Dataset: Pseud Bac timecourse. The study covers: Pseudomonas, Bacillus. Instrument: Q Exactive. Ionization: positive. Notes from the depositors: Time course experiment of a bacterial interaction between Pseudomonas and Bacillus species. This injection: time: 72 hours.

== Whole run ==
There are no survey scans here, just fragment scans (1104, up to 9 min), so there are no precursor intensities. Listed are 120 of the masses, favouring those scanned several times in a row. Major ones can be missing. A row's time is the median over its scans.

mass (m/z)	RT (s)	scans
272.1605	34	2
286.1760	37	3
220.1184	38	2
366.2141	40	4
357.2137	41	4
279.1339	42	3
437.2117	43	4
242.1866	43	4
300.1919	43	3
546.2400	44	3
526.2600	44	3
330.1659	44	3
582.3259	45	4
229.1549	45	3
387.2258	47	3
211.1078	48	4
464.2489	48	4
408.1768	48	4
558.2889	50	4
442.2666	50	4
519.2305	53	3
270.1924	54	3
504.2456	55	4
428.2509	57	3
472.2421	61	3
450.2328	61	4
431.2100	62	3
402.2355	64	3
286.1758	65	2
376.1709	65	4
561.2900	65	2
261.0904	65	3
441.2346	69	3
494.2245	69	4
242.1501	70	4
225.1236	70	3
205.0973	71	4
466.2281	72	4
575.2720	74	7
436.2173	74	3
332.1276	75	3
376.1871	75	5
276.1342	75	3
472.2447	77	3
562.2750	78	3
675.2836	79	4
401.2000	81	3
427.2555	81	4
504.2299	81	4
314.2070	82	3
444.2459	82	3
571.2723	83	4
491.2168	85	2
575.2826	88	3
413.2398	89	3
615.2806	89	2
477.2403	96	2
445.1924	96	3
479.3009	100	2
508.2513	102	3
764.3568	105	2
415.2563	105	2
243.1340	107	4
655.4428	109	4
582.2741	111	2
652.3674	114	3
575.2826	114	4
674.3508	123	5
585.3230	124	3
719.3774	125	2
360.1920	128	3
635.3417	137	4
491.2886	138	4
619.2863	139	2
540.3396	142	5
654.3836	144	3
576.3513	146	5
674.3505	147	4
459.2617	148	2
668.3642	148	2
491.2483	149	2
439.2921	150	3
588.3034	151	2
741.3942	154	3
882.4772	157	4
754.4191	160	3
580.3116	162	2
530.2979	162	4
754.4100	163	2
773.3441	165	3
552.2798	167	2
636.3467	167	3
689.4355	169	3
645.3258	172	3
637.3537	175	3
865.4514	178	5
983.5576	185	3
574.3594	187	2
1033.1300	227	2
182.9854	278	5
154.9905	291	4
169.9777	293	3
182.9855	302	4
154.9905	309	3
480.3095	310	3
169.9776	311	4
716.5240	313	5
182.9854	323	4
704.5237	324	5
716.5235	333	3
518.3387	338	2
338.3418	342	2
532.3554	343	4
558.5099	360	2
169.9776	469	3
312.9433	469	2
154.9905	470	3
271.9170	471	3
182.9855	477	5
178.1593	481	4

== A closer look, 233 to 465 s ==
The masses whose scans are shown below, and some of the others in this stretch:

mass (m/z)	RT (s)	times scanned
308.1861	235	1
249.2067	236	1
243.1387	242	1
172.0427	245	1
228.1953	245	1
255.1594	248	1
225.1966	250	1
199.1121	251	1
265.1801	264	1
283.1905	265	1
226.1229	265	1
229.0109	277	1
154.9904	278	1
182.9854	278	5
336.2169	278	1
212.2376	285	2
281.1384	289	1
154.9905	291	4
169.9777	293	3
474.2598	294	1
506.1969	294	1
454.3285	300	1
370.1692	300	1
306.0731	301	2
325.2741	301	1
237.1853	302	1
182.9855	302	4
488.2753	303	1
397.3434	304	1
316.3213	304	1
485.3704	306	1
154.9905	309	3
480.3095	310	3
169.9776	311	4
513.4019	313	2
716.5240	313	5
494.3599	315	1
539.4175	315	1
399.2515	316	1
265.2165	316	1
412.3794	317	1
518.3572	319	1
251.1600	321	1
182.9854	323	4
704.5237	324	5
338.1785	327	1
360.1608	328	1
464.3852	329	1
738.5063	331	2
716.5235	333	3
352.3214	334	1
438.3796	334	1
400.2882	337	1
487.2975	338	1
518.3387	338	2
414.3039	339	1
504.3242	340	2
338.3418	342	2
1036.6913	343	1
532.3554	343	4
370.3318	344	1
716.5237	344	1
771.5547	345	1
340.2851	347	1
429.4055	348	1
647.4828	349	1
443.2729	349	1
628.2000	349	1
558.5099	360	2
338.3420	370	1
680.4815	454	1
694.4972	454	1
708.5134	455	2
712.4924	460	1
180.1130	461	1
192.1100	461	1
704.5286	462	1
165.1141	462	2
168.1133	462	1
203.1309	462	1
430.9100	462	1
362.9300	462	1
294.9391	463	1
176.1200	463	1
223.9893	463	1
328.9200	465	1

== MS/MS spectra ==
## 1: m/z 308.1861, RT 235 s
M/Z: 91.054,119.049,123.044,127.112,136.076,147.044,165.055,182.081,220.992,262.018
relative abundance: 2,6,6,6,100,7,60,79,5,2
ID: C17H25NO4, seen as [M+H]+. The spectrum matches Tyr-C8:0, CCCCCCCC(=O)NC(Cc1ccc(O)cc1)C(=O)O (MSI level 2). Compound class: Carboxylic acids and derivatives.
Fragment ions:
  91.054 = C7H7+ benzyl/tropylium
  119.049 = C8H7O+ (C9H19NO3 lost)
  123.044 = C7H7O2+ (C10H19NO2 lost)
  127.112 = C8H15O+ (C9H11NO3 lost)
  136.076 = C8H10NO+ tyrosine immonium
  147.044 = C9H7O2+ (C8H19NO2 lost)
  165.055 = C9H9O3+ (C8H17NO lost)
  182.081 = C9H12NO3+ (C8H14O lost)

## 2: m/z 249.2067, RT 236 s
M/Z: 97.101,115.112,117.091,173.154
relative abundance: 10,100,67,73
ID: Likely formula C13H28O4 ([M+H]+, ion C13H29O4+). Class: Organooxygen compounds.
Fragment ions:
  97.101 = C7H13+
  115.112 = C7H15O+ (C6H14O3 lost)
  117.091 = C6H13O2+ (C7H16O2 lost)
  173.154 = C10H21O2+ (C3H8O2 lost)

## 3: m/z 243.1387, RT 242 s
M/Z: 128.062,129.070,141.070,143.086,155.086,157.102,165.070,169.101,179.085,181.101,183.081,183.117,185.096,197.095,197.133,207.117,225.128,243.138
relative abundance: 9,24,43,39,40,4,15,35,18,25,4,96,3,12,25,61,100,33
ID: Composition C16H19O2+; not identified further.
Fragment ions:
  129.070 = C10H9+ (C6H10O2 lost)
  141.070 = C11H9+ (C5H10O2 lost)
  143.086 = C11H11+ (C5H8O2 lost)
  155.086 = C12H11+ (C4H8O2 lost)
  165.070 = C13H9+
  169.101 = C13H13+ (C3H6O2 lost)
  179.085 = C14H11+
  181.101 = C14H13+ (C2H6O2 lost)
  183.117 = C14H15+ (C2H4O2 lost)
  197.095 = C14H13O+ (C2H6O lost)
  197.133 = C15H17+ (CH2O2 lost)
  207.117 = C16H15+ (2 H2O lost)
  225.128 = C16H17O+ (H2O lost)
  243.138 = C16H19O2+ (precursor)

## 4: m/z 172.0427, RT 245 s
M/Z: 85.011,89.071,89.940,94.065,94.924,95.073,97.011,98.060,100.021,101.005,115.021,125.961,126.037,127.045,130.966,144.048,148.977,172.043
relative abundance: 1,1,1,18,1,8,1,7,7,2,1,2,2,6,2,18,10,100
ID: Composition C7H10NO2S+; not identified further.
Fragment ions:
  85.011 = C4H5S+ (C3H5NO2 lost)
  94.065 = C6H8N+ (CH2O2S lost)
  97.011 = C5H5S+ (C2H5NO2 lost)
  98.060 = C5H8NO+ (C2H2OS lost)
  100.021 = C4H6NS+ (C3H4O2 lost)
  101.005 = C4H5OS+ (C3H5NO lost)
  115.021 = C5H7OS+ (C2H3NO lost)
  126.037 = C6H8NS+ (CH2O2 lost)
  144.048 = C6H10NOS+ (CO lost)
  172.043 = C7H10NO2S+ (precursor)

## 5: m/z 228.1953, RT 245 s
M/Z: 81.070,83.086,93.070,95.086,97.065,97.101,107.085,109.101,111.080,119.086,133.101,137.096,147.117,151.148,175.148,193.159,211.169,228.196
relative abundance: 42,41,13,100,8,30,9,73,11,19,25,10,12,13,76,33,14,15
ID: Composition C13H26NO2+; not identified further. Class: Fatty Acyls.
Fragment ions:
  81.070 = C6H9+ (C7H17NO2 lost)
  83.086 = C6H11+ (C7H15NO2 lost)
  93.070 = C7H9+
  95.086 = C7H11+ (C6H15NO2 lost)
  97.065 = C6H9O+ (C7H17NO lost)
  97.101 = C7H13+ (C6H13NO2 lost)
  107.085 = C8H11+
  109.101 = C8H13+ (C5H13NO2 lost)
  111.080 = C7H11O+ (C6H15NO lost)
  119.086 = C9H11+
  133.101 = C10H13+
  147.117 = C11H15+
  151.148 = C11H19+ (C2H7NO2 lost)
  175.148 = C13H19+ (2 H2O + NH3 lost)
  193.159 = C13H21O+ (H2O + NH3 lost)
  211.169 = C13H23O2+ (NH3 lost)
  228.196 = C13H26NO2+ (precursor)

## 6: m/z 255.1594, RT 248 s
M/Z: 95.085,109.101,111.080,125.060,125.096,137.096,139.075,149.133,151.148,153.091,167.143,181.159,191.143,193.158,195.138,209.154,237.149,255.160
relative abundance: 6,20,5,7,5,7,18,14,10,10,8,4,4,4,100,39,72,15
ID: Likely formula C14H22O4 ([M+H]+, ion C14H23O4+).
Fragment ions:
  95.085 = C7H11+ (C7H12O4 lost)
  109.101 = C8H13+ (C6H10O4 lost)
  111.080 = C7H11O+ (C7H12O3 lost)
  125.060 = C7H9O2+ (C7H14O2 lost)
  125.096 = C8H13O+ (C6H10O3 lost)
  137.096 = C9H13O+ (C5H10O3 lost)
  139.075 = C8H11O2+ (C6H12O2 lost)
  149.133 = C11H17+ (C3H6O4 lost)
  151.148 = C11H19+ (C3H4O4 lost)
  153.091 = C9H13O2+ (C5H10O2 lost)
  167.143 = C11H19O+ (C3H4O3 lost)
  181.159 = C12H21O+ (C2H2O3 lost)
  195.138 = C12H19O2+ (C2H4O2 lost)
  209.154 = C13H21O2+ (CH2O2 lost)
  237.149 = C14H21O3+ (H2O lost)
  255.160 = C14H23O4+ (precursor)

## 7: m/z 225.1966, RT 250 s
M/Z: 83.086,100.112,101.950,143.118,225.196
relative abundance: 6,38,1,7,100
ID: Dicyclohexylurea, O=C(NC1CCCCC1)NC1CCCCC1; C13H24N2O, [M+H]+. No standard was run. Class: Organic carbonic acids and derivatives.
Fragment ions:
  83.086 = C6H11+ (C7H14N2O lost)
  100.112 = C6H14N+ (C7H11NO lost)
  143.118 = C7H15N2O+ (C6H10 lost)
  225.196 = C13H25N2O+ (precursor)
Structure candidates for C13H24N2O [M+H]+, most likely first:
  Dicyclohexylurea, O=C(NC1CCCCC1)NC1CCCCC1 (98%)
  not listed (2%)

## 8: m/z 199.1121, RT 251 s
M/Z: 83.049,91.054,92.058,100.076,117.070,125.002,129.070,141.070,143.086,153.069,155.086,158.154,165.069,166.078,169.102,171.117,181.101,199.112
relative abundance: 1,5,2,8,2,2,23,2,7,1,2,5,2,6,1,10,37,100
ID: Composition C14H15O+; not identified further.
Fragment ions:
  91.054 = C7H7+ (C7H8O lost)
  117.070 = C9H9+ (C5H6O lost)
  129.070 = C10H9+ (C4H6O lost)
  141.070 = C11H9+ (C3H6O lost)
  143.086 = C11H11+ (C3H4O lost)
  155.086 = C12H11+ (C2H4O lost)
  165.069 = C13H9+
  166.078 = C13H10+•
  171.117 = C13H15+ (CO lost)
  181.101 = C14H13+ (H2O lost)
  199.112 = C14H15O+ (precursor)

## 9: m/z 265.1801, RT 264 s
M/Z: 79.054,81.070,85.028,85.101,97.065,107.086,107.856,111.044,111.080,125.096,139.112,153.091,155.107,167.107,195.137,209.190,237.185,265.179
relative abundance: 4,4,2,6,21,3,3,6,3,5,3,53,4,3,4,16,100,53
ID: Composition C16H25O3+; not identified further.
Fragment ions:
  79.054 = C6H7+ (C10H18O3 lost)
  81.070 = C6H9+ (C10H16O3 lost)
  85.101 = C6H13+ (C10H12O3 lost)
  97.065 = C6H9O+ (C10H16O2 lost)
  111.044 = C6H7O2+ (C10H18O lost)
  125.096 = C8H13O+ (C8H12O2 lost)
  153.091 = C9H13O2+ (C7H12O lost)
  155.107 = C9H15O2+ (C7H10O lost)
  209.190 = C14H25O+ (C2O2 lost)
  237.185 = C15H25O2+ (CO lost)
  265.179 = C16H25O3+ (precursor)

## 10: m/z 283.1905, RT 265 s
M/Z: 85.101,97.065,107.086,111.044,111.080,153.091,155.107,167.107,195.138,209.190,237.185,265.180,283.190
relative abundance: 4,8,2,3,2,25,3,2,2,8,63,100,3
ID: Likely formula C16H26O4 ([M+H]+, ion C16H27O4+).
Fragment ions:
  97.065 = C6H9O+ (C10H18O3 lost)
  153.091 = C9H13O2+ (C7H14O2 lost)
  209.190 = C14H25O+ (C2H2O3 lost)
  237.185 = C15H25O2+ (CH2O2 lost)
  265.180 = C16H25O3+ (H2O lost)
  283.190 = C16H27O4+ (precursor)

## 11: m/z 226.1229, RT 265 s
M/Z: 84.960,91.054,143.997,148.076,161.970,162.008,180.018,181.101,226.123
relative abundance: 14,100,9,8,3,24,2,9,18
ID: Tentative composition C15H16NO+.
Fragment ions:
  91.054 = C7H7+ (C8H9NO lost)
  148.076 = C9H10NO+ (C6H6 lost)
  181.101 = C14H13+ (CH3NO lost)
  226.123 = C15H16NO+ (precursor)

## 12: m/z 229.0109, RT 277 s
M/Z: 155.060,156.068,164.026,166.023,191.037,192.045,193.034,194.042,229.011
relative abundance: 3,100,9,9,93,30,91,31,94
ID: Tentative composition C10H9Cl2N2+. What was isolated is the M+2 isotope of that ion.

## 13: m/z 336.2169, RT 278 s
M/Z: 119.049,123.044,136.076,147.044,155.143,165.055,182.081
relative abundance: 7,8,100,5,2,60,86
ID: C10:0 N-Acyl Tyrosine, C19H29NO4, [M+H]+, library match (level 2). SMILES CCCCCCCCCC(=O)NC(Cc1ccc(O)cc1)C(=O)O No standard was run, so an isomer is possible. (Carboxylic acids and derivatives).
Fragment ions:
  119.049 = C8H7O+
  123.044 = C7H7O2+
  136.076 = C8H10NO+ tyrosine immonium
  147.044 = C9H7O2+ (C10H23NO2 lost)
  155.143 = C10H19O+ (C9H11NO3 lost)
  165.055 = C9H9O3+ (C10H21NO lost)
  182.081 = C9H12NO3+ (C10H18O lost)

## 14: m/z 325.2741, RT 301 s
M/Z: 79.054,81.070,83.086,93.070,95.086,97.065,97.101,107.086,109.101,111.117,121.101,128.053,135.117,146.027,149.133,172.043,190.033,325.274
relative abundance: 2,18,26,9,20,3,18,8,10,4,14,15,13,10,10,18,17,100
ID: Likely formula C20H38O4 ([M+H-H2O]+, ion C20H37O3+). Class: Glycerolipids.
Fragment ions:
  79.054 = C6H7+
  81.070 = C6H9+
  83.086 = C6H11+
  93.070 = C7H9+
  95.086 = C7H11+
  97.065 = C6H9O+
  97.101 = C7H13+
  107.086 = C8H11+
  109.101 = C8H13+
  111.117 = C8H15+
  121.101 = C9H13+
  135.117 = C10H15+ (C10H22O3 lost)
  149.133 = C11H17+ (C9H20O3 lost)
  325.274 = C20H37O3+ (precursor)

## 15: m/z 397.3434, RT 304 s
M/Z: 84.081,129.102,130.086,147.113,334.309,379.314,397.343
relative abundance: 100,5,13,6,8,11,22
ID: Probably FA 17:1 amide of lysine, C23H44N2O3, as [M+H]+.
Fragment ions:
  84.081 = C5H10N+
  129.102 = C6H13N2O+
  130.086 = C6H12NO2+
  147.113 = C6H15N2O2+
  334.309 = C22H40NO+ (CH5NO2 lost)
  397.343 = C23H45N2O3+ (precursor)

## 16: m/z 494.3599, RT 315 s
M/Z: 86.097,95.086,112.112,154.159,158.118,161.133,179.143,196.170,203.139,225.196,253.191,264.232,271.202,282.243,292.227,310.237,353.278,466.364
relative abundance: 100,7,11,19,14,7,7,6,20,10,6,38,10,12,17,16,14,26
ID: Likely formula C27H47N3O5 ([M+H]+, ion C27H48N3O5+).
Fragment ions:
  86.097 = C5H12N+
  95.086 = C7H11+
  112.112 = C7H14N+
  154.159 = C10H20N+
  158.118 = C8H16NO2+
  161.133 = C12H17+
  179.143 = C12H19O+
  196.170 = C12H22NO+
  203.139 = C9H19N2O3+
  225.196 = C13H25N2O+
  253.191 = C14H25N2O2+
  264.232 = C17H30NO+
  271.202 = C14H27N2O3+
  282.243 = C17H32NO2+
  292.227 = C18H30NO2+
  310.237 = C18H32NO3+ (C9H16N2O2 lost)
  353.278 = C20H37N2O3+ (C7H11NO2 lost)
  466.364 = C26H48N3O4+ (CO lost)

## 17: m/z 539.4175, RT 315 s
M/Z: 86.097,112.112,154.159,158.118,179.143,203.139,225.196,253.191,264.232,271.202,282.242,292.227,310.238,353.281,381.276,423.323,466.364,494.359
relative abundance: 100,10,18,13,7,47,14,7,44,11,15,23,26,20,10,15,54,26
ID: Tentative composition C29H55N4O5+.
Fragment ions:
  86.097 = C5H12N+
  112.112 = C7H14N+
  154.159 = C10H20N+
  158.118 = C8H16NO2+
  179.143 = C12H19O+
  203.139 = C9H19N2O3+
  225.196 = C13H25N2O+
  253.191 = C14H25N2O2+
  264.232 = C17H30NO+
  271.202 = C14H27N2O3+
  282.242 = C17H32NO2+
  292.227 = C18H30NO2+
  310.238 = C18H32NO3+
  353.281 = C20H37N2O3+ (C9H18N2O2 lost)
  381.276 = C21H37N2O4+ (C8H18N2O lost)
  423.323 = C24H43N2O4+ (C5H12N2O lost)
  466.364 = C26H48N3O4+ (C3H7NO lost)
  494.359 = C27H48N3O5+ (C2H7N lost)

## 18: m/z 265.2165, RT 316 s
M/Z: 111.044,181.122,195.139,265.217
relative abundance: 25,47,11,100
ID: Tentatively Resorstatin, CCCCCCc1c(O)cc(CCCCC)cc1O (C17H28O2, [M+H]+). Class: Phenols.
Fragment ions:
  111.044 = C6H7O2+ (C11H22 lost)
  181.122 = C11H17O2+ (C6H12 lost)
  195.139 = C12H19O2+ (C5H10 lost)
  265.217 = C17H29O2+ (precursor)
Structure candidates for C17H28O2 [M+H]+, most likely first:
  Resorstatin, CCCCCCc1c(O)cc(CCCCC)cc1O (59%)
  4-hexyl-5-pentylbenzene-1,2-diol, CCCCCCc1cc(O)c(O)cc1CCCCC (3%)
  not listed (38%)

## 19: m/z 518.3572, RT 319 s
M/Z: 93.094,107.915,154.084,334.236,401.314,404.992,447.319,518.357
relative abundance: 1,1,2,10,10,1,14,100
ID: Tentative composition C27H49N3NaO5+.
Fragment ions:
  154.084 = C6H13NNaO2+
  334.236 = C18H33NNaO3+ (C9H16N2O2 lost)
  401.314 = C23H42N2NaO2+ (C4H7NO3 lost)
  447.319 = C24H44N2NaO4+ (C3H5NO lost)
  518.357 = C27H49N3NaO5+ (precursor)

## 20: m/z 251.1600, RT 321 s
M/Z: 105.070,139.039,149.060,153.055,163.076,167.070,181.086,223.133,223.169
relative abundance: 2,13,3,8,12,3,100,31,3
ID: Unknown.

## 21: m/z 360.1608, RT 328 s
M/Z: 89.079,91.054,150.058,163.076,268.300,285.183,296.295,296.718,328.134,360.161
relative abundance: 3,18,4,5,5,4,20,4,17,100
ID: Neutral losses: CH4O to 328.134. Small ions: 91.054 C7H7+. Commonly read as 91.054 (benzyl or tropylium), though other structures fit.

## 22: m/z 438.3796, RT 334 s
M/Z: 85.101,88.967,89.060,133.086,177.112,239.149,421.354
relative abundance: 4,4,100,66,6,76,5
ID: Likely formula C23H48O6 ([M+NH4]+, ion C23H52NO6+). Class: Organooxygen compounds.
Fragment ions:
  239.149 = C10H23O6+ (C13H29N lost)
  421.354 = C23H49O6+ (NH3 lost)
Structure candidates for C23H48O6 [M+NH4]+, most likely first:
  2-[2-[2-[2-(2-tridecoxyethoxy)ethoxy]ethoxy]ethoxy]ethanol, CCCCCCCCCCCCCOCCOCCOCCOCCOCCO (13%)
  CCCCCCCCCCCC(C)OCCOCCOCCOCCOCCO (in silico) (8%)
  CCCCCCCC(CCCCC)OCCOCCOCCOCCOCCO (3%)
  not listed (76%)

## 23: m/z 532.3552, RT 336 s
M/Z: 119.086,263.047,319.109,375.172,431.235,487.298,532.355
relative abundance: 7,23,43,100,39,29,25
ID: Candidate ion formulas, none certain: C31H51NO4P+, score 0.39. Neutral losses: C2H7N to 487.298. Small ions: 119.086 C9H11+.

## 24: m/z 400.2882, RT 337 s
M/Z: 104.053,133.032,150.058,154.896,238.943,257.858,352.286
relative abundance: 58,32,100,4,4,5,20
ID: Tentatively the lipid FA 17:1 amide of methionine (C22H41NO3S, [M+H]+).
Fragment ions:
  104.053 = C4H10NS+
  133.032 = C5H9O2S+
  150.058 = C5H12NO2S+
  352.286 = C21H38NO3+ (CH4S lost)

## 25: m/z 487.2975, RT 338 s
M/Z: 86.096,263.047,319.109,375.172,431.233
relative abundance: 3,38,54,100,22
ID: Tentatively CC(C)(C)c1cc2c(c(C(C)(C)C)c1)OP(=O)(O)Oc1c(cc(C(C)(C)C)cc1C(C)(C)C)C2 (C29H43O4P, [M+H]+). Class: Organic phosphoric acids and derivatives.
Fragment ions:
  263.047 = C13H12O4P+
  319.109 = C17H20O4P+ (C12H24 lost)
  375.172 = C21H28O4P+ (C8H16 lost)
  431.233 = C25H36O4P+ (C4H8 lost)
Structure candidates for C29H43O4P [M+H]+, most likely first:
  CC(C)(C)c1cc2c(c(C(C)(C)C)c1)OP(=O)(O)Oc1c(cc(C(C)(C)C)cc1C(C)(C)C)C2 (54%)
  CC(C)(C)c1ccc2c(C(C)(C)C)c1Cc1c(C(C)(C)C)ccc(c1C(C)(C)C)OP(=O)(O)O2 (4%)
  COP1(=O)Oc2c(cc(C(C)(C)C)cc2C(C)(C)C)-c2cc(C(C)(C)C)cc(C(C)(C)C)c2O1 (4%)
  CC(C)(C)c1cc2c(c(C(C)(C)C)c1)Cc1c(cc(C(C)(C)C)cc1C(C)(C)C)OP(=O)(O)O2 (4%)
  not listed (34%)

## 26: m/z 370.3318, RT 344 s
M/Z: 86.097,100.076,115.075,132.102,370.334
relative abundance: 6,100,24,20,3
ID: Likely 6-(hexadecanoylamino)hexanoic acid, CCCCCCCCCCCCCCCC(=O)NCCCCCC(=O)O or a close isomer (C22H43NO3, [M+H]+).
Fragment ions:
  86.097 = C5H12N+
  100.076 = C5H10NO+
  115.075 = C6H11O2+
  132.102 = C6H14NO2+
  370.334 = C22H44NO3+ (precursor)

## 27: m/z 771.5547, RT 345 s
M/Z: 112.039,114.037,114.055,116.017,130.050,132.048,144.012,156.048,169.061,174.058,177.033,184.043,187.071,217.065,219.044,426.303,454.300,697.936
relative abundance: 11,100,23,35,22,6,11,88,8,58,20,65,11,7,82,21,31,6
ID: Small ions: 169.061 C7H9N2O3+, 130.050 C5H8NO3+, 114.055 C5H8NO2+, 112.039 C5H6NO2+.

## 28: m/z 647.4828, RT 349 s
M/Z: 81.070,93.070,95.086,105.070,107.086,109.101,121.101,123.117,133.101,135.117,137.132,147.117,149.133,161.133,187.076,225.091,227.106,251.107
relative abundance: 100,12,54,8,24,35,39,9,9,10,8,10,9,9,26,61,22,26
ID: Tentative composition C46H63O2+.
Fragment ions:
  81.070 = C6H9+
  93.070 = C7H9+
  95.086 = C7H11+
  105.070 = C8H9+
  107.086 = C8H11+
  109.101 = C8H13+
  121.101 = C9H13+
  123.117 = C9H15+
  133.101 = C10H13+
  135.117 = C10H15+
  137.132 = C10H17+
  147.117 = C11H15+
  149.133 = C11H17+
  161.133 = C12H17+
  187.076 = C12H11O2+
  225.091 = C15H13O2+
  227.106 = C15H15O2+
  251.107 = C17H15O2+

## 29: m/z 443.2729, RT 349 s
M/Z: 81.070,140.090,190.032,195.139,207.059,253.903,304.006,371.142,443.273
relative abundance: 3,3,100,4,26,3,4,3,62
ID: Candidate ion formulas, none certain: C26H39N2O2S+, score 0.66. Top candidate: [M+H]+ of C26H38N2O2S. Assuming C26H39N2O2S+: assigned ions: 207.059 C10H11N2OS+, 190.032 C10H8NOS+.

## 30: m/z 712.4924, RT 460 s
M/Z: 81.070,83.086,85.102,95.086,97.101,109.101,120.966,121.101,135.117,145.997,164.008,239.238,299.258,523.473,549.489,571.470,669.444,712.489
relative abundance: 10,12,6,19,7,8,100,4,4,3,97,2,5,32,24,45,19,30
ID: Tentative composition C37H72NNaO8P+. Class: Glycerophospholipids. A better scan would help confirm this.
Fragment ions:
  81.070 = C6H9+
  83.086 = C6H11+
  85.102 = C6H13+
  95.086 = C7H11+
  97.101 = C7H13+
  109.101 = C8H13+
  164.008 = C2H8NNaO4P+
  299.258 = C18H35O3+
  523.473 = C33H63O4+ (C4H9NNaO4P lost)
  549.489 = C35H65O4+ (C2H7NNaO4P lost)
  571.470 = C35H64NaO4+ (C2H8NO4P lost)
  669.444 = C35H67NaO8P+ (C2H5N lost)
  712.489 = C37H72NNaO8P+ (precursor)

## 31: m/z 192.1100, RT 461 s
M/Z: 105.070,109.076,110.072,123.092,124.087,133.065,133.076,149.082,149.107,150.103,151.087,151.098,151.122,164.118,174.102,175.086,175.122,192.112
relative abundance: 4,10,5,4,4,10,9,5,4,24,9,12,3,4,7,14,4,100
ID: Small ions: 150.103 C8H12N3+, 149.082 C7H9N4+, 124.087 C6H10N3+, 123.092 C7H11N2+, 109.076 C6H9N2+.

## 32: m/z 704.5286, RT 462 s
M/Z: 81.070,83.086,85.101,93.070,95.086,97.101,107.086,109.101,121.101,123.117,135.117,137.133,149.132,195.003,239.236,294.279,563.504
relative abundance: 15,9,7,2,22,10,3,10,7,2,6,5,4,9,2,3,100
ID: Tentative composition C38H74NO10+. This spectrum alone may not be enough to confirm it.
Fragment ions:
  81.070 = C6H9+
  83.086 = C6H11+
  85.101 = C6H13+
  95.086 = C7H11+
  97.101 = C7H13+
  109.101 = C8H13+
  121.101 = C9H13+
  135.117 = C10H15+
  137.133 = C10H17+
  563.504 = C36H67O4+ (C2H7NO6 lost)

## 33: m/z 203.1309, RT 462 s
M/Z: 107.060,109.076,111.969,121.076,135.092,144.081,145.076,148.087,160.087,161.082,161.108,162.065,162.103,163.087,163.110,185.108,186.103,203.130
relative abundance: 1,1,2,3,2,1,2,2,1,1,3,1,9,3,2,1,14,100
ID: Tentative composition C11H15N4+.
Fragment ions:
  109.076 = C6H9N2+ (C5H6N2 lost)
  121.076 = C7H9N2+ (C4H6N2 lost)
  135.092 = C8H11N2+ (C3H4N2 lost)
  144.081 = C10H10N+ (CH5N3 lost)
  145.076 = C9H9N2+ (C2H6N2 lost)
  148.087 = C8H10N3+ (C3H5N lost)
  160.087 = C9H10N3+ (C2H5N lost)
  161.082 = C8H9N4+ (C3H6 lost)
  161.108 = C10H13N2+ (CH2N2 lost)
  162.103 = C9H12N3+ (C2H3N lost)
  163.110 = C9H13N3+•
  186.103 = C11H12N3+ (NH3 lost)
  203.130 = C11H15N4+ (precursor)

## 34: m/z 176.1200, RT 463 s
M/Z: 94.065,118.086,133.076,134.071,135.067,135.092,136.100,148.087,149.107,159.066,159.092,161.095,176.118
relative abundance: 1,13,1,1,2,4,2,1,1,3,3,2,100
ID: Likely formula C10H13N3 ([M+H]+, ion C10H14N3+).

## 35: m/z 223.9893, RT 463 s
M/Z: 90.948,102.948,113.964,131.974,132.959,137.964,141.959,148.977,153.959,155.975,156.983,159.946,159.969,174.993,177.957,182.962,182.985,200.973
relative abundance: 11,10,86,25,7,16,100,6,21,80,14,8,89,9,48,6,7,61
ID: Likely inorganic or metal-containing ion.

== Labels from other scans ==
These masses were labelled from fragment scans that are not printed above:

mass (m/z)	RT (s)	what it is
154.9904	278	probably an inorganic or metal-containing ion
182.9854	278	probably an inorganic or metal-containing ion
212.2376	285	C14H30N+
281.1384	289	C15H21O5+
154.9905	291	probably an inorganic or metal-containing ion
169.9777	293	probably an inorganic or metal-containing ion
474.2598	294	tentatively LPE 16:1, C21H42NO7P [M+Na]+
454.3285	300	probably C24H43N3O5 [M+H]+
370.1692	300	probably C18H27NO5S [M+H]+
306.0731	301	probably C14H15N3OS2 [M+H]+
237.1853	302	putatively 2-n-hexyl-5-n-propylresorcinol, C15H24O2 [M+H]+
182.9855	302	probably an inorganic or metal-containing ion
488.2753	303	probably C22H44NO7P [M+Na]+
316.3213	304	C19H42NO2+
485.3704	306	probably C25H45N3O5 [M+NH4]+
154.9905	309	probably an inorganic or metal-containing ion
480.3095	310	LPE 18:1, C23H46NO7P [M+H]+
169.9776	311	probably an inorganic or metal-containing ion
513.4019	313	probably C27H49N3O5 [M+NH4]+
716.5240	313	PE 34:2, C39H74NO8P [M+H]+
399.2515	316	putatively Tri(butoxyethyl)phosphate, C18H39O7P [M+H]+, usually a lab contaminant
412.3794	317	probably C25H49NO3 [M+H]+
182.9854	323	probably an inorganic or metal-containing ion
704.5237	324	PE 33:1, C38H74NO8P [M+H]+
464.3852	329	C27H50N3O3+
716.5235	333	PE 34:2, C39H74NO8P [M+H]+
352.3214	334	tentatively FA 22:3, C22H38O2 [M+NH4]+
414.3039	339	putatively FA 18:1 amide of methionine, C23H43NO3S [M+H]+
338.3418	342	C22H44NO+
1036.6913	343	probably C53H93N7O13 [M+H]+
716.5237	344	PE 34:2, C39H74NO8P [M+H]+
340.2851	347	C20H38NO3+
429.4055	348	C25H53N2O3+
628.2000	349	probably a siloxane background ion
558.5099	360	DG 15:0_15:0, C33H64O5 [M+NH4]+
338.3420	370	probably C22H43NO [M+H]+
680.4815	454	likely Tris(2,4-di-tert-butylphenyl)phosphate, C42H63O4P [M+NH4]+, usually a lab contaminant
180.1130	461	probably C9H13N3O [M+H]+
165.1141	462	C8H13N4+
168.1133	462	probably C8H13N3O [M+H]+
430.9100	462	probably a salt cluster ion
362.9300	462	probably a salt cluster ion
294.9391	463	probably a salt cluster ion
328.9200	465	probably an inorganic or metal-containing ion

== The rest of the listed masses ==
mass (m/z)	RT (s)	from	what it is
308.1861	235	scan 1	putatively Tyr-C8:0, C17H25NO4 [M+H]+
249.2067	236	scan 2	probably C13H28O4 [M+H]+
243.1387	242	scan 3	C16H19O2+
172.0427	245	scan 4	C7H10NO2S+
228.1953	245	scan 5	C13H26NO2+
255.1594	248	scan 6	probably C14H22O4 [M+H]+
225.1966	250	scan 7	Dicyclohexylurea, C13H24N2O [M+H]+, usually a lab contaminant
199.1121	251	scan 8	C14H15O+
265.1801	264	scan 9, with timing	probably [M+H-H2O]+ of the molecule that gives 283.1905 (C16H26O4)
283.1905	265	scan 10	probably C16H26O4 [M+H]+
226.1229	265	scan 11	tentatively C15H16NO+
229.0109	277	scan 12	perhaps an isotope peak of C10H9Cl2N2+
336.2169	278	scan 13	putatively C10:0 N-Acyl Tyrosine, C19H29NO4 [M+H]+
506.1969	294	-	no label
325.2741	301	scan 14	probably C20H38O4 [M+H-H2O]+
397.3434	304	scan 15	likely FA 17:1 amide of lysine, C23H44N2O3 [M+H]+
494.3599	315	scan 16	probably C27H47N3O5 [M+H]+
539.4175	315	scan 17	tentatively C29H55N4O5+
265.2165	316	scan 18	tentatively Resorstatin, C17H28O2 [M+H]+
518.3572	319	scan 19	tentatively C27H49N3NaO5+
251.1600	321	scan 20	no label
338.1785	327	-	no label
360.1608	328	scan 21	no label
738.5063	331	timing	probably [M+Na]+ of the molecule that gives 716.5235 (PE 34:2)
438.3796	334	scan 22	probably C23H48O6 [M+NH4]+
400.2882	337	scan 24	tentatively FA 17:1 amide of methionine, C22H41NO3S [M+H]+
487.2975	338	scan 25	tentatively CC(C)(C)c1cc2c(c(C(C)(C)C)c1)OP(=O)(O)Oc1c(cc(C(C)(C)C)cc1C(C)(C)C)C2, C29H43O4P [M+H]+, usually a lab contaminant
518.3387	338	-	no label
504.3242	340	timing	probably [M+NH4]+ of the molecule that gives 487.2975 (C29H43O4P), usually a lab contaminant
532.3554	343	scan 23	no label
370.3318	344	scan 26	likely 6-(hexadecanoylamino)hexanoic acid or an isomer, C22H43NO3 [M+H]+
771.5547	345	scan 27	no label
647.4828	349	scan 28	tentatively C46H63O2+
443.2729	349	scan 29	no label
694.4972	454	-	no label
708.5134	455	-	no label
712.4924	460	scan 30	tentatively C37H72NNaO8P+
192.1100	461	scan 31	no label
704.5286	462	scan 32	tentatively C38H74NO10+
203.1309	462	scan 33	tentatively C11H15N4+
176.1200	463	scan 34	probably C10H13N3 [M+H]+
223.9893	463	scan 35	probably an inorganic or metal-containing ion

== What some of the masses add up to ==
- At 265 s, 2 masses probably come from one molecule, C16H26O4: 283.1905 [M+H]+ and 265.1801 [M+H-H2O]+.
- At 333 s, 2 masses probably come from one molecule, PE 34:2 (C39H74NO8P): 716.5235 [M+H]+ and 738.5063 [M+Na]+.
- At 338 s, 2 masses probably come from one molecule, tentatively CC(C)(C)c1cc2c(c(C(C)(C)C)c1)OP(=O)(O)Oc1c(cc(C(C)(C)C)cc1C(C)(C)C)C2 (C29H43O4P), usually a lab contaminant: 487.2975 [M+H]+ and 504.3242 [M+NH4]+.